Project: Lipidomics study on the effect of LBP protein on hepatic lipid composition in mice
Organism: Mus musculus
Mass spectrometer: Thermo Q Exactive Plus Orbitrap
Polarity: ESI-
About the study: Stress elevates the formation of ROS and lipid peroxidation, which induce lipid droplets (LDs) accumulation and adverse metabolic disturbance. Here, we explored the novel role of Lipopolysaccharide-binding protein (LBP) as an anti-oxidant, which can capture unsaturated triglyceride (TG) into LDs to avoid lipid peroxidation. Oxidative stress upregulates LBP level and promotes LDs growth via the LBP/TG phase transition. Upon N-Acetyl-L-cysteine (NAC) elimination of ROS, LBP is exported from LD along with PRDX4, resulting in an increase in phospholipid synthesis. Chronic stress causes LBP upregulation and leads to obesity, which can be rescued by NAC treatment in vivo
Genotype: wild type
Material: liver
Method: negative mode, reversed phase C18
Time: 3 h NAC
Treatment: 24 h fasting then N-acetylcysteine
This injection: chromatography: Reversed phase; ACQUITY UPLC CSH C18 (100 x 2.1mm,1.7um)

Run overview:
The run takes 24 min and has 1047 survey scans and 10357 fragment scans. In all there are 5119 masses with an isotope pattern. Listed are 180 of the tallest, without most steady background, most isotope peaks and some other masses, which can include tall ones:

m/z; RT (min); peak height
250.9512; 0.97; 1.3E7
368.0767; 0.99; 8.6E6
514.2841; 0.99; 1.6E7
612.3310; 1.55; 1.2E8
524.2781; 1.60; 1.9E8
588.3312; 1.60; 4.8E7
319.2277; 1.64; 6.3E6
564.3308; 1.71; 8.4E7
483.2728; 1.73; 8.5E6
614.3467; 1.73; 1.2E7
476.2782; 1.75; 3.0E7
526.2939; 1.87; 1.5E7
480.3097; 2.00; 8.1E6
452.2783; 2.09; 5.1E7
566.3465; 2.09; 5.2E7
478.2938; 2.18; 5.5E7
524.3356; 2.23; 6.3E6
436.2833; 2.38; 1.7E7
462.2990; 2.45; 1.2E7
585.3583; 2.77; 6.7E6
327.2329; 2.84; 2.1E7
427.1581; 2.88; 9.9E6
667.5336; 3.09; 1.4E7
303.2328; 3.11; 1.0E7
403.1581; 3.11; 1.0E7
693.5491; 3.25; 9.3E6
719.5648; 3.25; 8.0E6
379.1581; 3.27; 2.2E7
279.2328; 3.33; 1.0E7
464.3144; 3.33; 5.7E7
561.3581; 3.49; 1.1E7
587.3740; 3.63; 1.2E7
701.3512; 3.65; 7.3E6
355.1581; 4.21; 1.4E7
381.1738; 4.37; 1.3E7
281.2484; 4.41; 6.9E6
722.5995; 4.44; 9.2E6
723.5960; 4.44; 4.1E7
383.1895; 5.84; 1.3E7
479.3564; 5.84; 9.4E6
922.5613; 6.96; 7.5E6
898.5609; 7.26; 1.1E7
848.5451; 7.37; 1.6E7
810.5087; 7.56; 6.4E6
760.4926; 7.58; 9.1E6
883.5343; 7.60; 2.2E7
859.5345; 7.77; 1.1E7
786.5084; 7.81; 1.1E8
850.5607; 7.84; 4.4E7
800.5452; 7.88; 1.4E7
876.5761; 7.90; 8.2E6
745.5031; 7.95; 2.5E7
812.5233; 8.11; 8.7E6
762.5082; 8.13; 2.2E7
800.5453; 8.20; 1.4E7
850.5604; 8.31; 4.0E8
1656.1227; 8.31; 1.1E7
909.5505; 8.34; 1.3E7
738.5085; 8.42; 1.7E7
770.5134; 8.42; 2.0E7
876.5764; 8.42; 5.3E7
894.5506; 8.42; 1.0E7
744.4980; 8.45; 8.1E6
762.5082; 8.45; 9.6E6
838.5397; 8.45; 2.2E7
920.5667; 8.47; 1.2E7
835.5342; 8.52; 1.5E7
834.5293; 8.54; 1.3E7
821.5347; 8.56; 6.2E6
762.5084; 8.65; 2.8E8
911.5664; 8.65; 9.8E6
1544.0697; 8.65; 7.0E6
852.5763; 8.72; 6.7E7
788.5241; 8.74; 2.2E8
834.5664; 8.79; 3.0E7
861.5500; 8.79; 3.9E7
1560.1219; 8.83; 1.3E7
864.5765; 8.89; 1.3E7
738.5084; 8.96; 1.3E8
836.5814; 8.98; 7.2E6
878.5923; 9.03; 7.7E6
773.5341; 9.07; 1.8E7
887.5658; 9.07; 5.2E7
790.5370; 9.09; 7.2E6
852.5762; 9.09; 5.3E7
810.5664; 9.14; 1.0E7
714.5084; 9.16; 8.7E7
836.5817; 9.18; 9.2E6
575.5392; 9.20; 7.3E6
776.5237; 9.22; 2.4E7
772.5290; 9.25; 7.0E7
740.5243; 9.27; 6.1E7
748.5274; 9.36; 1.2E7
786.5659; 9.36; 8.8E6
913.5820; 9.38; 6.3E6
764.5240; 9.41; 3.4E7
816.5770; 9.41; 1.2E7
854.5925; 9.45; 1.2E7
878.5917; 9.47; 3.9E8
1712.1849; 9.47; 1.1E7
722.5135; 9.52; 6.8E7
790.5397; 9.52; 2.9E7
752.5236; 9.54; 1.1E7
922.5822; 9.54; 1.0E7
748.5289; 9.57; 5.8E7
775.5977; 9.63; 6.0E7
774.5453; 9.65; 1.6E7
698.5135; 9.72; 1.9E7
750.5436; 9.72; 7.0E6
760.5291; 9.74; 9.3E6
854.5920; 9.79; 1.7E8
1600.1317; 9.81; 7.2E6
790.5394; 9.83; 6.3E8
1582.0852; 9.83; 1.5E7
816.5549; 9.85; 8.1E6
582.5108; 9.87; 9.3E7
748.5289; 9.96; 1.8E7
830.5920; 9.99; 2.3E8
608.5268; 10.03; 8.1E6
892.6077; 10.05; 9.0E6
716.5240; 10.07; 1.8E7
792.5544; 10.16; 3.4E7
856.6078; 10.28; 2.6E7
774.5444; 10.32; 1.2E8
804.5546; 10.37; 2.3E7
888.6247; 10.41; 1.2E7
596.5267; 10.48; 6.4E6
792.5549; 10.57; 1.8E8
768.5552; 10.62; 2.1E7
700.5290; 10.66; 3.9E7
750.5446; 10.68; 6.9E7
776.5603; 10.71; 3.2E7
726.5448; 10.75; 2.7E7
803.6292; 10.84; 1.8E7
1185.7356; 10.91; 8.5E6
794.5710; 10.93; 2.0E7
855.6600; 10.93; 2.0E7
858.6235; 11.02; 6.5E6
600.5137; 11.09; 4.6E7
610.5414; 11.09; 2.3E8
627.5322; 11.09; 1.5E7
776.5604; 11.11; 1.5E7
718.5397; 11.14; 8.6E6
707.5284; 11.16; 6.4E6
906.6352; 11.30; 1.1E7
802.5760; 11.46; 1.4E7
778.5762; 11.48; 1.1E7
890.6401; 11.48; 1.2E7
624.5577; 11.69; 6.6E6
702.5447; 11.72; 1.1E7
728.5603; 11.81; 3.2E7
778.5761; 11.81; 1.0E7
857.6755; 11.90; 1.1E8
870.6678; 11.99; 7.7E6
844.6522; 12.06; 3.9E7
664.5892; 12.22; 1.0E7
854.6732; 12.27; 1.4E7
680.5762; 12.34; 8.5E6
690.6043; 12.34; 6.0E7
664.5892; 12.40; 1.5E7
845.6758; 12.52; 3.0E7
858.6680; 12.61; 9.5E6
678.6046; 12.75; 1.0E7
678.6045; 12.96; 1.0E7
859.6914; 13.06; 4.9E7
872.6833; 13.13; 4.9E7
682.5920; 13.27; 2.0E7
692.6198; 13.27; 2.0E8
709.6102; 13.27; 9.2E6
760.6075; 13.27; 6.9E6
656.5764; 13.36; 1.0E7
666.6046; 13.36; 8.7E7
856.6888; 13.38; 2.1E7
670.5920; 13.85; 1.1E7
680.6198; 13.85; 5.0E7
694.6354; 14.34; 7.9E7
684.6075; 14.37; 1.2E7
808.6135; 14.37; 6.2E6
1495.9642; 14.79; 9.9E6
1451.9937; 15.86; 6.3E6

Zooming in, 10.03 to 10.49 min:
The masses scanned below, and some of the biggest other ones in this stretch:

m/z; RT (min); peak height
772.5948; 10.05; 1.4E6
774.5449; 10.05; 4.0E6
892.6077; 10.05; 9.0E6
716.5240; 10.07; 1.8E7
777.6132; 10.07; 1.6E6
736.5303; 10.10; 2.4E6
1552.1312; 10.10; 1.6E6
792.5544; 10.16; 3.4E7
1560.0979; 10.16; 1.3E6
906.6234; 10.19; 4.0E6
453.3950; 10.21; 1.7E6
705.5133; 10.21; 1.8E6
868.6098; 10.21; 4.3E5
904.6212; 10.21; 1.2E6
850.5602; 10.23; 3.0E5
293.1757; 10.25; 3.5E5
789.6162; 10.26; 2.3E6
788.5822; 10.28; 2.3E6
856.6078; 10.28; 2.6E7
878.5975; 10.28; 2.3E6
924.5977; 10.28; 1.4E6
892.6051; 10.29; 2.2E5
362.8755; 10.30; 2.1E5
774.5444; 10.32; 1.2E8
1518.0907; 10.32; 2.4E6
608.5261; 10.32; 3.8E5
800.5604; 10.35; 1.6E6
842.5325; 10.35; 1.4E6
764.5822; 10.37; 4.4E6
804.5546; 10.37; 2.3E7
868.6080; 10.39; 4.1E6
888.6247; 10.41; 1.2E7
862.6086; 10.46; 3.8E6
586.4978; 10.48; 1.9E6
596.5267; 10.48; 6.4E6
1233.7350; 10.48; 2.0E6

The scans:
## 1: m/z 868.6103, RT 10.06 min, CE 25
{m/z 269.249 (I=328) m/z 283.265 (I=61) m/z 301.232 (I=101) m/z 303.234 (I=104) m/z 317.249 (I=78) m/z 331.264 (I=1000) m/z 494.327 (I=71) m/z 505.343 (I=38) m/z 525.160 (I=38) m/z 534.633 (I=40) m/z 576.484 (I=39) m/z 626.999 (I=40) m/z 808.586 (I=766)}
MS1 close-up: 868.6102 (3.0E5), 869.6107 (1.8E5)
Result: [M+HCOO]- of PC 17:0_22:4, C47H86NO8P (rule-based lipid annotation).

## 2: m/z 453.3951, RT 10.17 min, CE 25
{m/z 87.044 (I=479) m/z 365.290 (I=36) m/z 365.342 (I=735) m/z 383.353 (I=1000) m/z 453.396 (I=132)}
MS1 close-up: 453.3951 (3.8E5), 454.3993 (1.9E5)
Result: The ion is C28H53O4-. Confidence 1.00. Likely class: Fatty Acyls.

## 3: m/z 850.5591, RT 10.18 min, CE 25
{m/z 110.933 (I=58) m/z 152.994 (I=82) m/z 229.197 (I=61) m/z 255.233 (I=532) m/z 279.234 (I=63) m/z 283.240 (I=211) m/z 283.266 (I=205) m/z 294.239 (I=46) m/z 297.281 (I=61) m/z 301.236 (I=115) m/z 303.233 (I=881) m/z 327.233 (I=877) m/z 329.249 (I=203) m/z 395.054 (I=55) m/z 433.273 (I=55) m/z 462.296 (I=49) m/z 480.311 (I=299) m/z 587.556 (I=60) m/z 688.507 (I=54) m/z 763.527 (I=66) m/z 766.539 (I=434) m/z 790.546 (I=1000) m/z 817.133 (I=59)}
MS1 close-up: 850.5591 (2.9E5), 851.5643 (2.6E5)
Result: Lipid: PS 19:0_22:5 (C47H82NO10P, [M-H]-).

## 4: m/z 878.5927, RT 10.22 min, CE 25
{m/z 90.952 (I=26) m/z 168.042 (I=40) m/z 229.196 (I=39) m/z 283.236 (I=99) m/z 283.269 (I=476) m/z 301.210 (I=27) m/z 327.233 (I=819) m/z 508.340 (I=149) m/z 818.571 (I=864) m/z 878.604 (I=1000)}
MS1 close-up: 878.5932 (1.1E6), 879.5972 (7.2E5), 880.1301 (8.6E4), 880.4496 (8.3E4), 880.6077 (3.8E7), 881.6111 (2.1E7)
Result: Likely formula C48H84NO8P ([M+HCOO]-, ion C49H85NO10P-). Confidence 0.97. Likely class: Glycerophospholipids.

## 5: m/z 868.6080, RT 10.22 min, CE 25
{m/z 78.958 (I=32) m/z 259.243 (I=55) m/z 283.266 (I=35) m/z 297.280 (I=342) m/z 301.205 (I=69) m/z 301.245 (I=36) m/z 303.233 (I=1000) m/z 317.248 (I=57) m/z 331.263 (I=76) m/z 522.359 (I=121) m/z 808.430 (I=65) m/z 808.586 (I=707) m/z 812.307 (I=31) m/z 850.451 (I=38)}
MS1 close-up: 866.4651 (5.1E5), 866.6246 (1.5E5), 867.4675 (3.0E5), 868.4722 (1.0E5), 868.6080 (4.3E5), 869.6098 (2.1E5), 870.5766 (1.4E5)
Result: phosphatidylcholine; PC 19:0_20:4; C47H86NO8P; [M+HCOO]-.

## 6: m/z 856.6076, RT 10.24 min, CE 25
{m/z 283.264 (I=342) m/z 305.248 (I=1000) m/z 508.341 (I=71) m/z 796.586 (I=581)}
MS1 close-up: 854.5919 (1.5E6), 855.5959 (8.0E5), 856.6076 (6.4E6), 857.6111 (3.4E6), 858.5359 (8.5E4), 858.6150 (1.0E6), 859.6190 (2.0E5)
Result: The fragments point to phosphatidylcholine: PC 18:0_20:3, C46H86NO8P, [M+HCOO]-.

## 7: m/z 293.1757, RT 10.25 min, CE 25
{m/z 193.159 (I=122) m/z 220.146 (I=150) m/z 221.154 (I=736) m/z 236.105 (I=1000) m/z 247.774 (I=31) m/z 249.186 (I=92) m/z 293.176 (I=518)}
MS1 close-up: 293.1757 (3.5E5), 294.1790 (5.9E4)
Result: The ion is C17H25O4-. Confidence 1.00.

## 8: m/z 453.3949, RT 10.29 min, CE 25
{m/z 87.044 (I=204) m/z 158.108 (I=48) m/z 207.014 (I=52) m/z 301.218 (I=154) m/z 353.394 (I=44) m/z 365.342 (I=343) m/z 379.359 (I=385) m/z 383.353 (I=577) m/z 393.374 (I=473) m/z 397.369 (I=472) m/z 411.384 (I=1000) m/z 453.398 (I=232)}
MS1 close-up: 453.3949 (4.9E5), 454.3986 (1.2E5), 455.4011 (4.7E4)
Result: The ion is C28H53O4-. Confidence 0.99. Likely class: Fatty Acyls.

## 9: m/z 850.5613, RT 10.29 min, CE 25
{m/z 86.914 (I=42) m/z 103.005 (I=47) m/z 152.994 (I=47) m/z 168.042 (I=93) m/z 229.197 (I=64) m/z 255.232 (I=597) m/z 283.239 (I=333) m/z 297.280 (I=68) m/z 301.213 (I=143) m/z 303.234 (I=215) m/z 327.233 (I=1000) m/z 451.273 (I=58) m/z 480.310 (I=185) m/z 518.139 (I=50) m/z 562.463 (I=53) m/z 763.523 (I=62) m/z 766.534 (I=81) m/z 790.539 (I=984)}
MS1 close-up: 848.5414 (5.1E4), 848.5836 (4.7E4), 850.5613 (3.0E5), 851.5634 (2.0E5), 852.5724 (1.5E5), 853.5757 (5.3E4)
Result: Lipid: PC 16:0_22:6 (C46H80NO8P, [M+HCOO]-).

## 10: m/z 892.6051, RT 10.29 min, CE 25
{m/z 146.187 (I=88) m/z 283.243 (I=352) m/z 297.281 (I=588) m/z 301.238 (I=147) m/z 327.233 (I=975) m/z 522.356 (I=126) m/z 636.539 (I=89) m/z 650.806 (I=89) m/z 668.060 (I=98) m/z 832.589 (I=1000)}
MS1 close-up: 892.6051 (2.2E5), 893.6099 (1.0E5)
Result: [M+HCOO]- of PC 19:0_22:6, C49H86NO8P (rule-based lipid annotation).

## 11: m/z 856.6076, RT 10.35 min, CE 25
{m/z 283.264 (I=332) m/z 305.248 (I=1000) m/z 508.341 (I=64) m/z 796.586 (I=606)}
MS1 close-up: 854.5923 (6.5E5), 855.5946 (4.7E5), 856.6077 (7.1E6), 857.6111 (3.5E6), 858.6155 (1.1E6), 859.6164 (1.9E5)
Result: Lipid: PC 18:0_20:3 (C46H86NO8P, [M+HCOO]-).

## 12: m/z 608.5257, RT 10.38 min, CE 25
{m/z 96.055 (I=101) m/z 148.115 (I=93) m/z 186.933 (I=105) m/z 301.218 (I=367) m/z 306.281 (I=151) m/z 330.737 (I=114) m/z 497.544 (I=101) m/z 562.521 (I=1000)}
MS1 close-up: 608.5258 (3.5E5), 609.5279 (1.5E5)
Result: The ion is C37H70NO5-. Confidence 1.00. Likely class: Sphingolipids.

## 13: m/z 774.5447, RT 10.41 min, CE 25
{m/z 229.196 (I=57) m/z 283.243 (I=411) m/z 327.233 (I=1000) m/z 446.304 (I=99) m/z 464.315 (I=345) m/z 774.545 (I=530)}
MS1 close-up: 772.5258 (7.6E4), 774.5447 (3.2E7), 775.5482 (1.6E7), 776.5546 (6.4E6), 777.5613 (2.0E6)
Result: The ion is C45H77NO7P-. Confidence 1.00. Likely class: Glycerophospholipids.

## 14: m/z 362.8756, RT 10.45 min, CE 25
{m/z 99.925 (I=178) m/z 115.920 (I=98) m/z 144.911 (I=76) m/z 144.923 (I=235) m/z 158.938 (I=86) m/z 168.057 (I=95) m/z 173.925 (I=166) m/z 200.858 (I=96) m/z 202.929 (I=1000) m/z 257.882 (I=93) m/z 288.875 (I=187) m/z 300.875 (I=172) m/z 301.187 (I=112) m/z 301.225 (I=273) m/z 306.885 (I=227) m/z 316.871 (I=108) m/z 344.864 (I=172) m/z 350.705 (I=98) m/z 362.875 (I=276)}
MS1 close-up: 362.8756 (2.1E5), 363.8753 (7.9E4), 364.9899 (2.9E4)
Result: Reads as inorganic or metal-containing ion. Confidence 0.80.

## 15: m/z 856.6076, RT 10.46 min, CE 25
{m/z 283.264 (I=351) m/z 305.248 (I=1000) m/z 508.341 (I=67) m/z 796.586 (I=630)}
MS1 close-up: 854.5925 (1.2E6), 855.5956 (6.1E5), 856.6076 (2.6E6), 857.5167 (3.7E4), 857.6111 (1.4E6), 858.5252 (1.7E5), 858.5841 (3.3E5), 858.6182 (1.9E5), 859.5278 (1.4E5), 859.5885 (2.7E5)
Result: Fragments are those of a phosphatidylcholine. Mass fits PC 18:0_20:3, C46H86NO8P, as [M+HCOO]-.

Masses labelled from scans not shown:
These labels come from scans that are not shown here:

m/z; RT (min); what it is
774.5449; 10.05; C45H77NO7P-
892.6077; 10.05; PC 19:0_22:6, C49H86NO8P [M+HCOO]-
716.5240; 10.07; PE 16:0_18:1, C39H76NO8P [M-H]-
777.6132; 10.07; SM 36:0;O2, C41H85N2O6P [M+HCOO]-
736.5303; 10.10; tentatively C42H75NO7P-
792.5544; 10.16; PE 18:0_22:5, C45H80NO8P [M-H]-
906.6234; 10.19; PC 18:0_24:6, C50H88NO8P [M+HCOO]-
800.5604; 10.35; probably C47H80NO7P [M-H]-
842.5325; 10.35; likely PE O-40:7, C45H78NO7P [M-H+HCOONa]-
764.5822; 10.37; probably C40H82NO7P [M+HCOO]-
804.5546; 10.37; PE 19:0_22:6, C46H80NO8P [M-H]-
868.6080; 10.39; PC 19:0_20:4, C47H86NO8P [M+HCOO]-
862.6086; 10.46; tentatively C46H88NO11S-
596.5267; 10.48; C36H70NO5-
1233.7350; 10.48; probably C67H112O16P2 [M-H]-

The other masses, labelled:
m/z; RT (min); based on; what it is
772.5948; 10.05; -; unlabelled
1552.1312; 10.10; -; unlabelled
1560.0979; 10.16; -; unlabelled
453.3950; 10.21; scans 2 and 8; C28H53O4-
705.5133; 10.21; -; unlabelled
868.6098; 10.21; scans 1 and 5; PC 17:0_22:4, C47H86NO8P [M+HCOO]-
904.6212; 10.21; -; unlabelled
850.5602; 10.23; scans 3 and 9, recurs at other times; PS 19:0_22:5, C47H82NO10P [M-H]- (perhaps background, or a peak's tail)
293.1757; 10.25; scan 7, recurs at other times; C17H25O4- (perhaps background, or a peak's tail)
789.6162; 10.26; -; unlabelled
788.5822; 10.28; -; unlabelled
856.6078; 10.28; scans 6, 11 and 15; PC 18:0_20:3, C46H86NO8P [M+HCOO]-
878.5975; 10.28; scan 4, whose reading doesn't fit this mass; unlabelled
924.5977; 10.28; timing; probably [M+HCOO+HCOONa]- of the molecule that gives 856.6078 (PC 18:0_20:3)
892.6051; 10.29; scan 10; PC 19:0_22:6, C49H86NO8P [M+HCOO]-
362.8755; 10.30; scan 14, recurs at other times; probably an inorganic or metal-containing ion (perhaps background, or a peak's tail)
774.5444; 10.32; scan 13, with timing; probably [M-H]- of the molecule that gives 842.5325 (likely PE O-40:7)
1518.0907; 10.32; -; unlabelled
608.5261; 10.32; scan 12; C37H70NO5-
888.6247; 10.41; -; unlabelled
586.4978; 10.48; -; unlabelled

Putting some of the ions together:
- At 10.28 min, 2 masses probably come from one molecule, PC 18:0_20:3 (C46H86NO8P): 856.6078 [M+HCOO]- and 924.5977 [M+HCOO+HCOONa]-.
- At 10.35 min, 2 masses probably come from one molecule, likely PE O-40:7 (C45H78NO7P): 842.5325 [M-H+HCOONa]- and 774.5444 [M-H]-.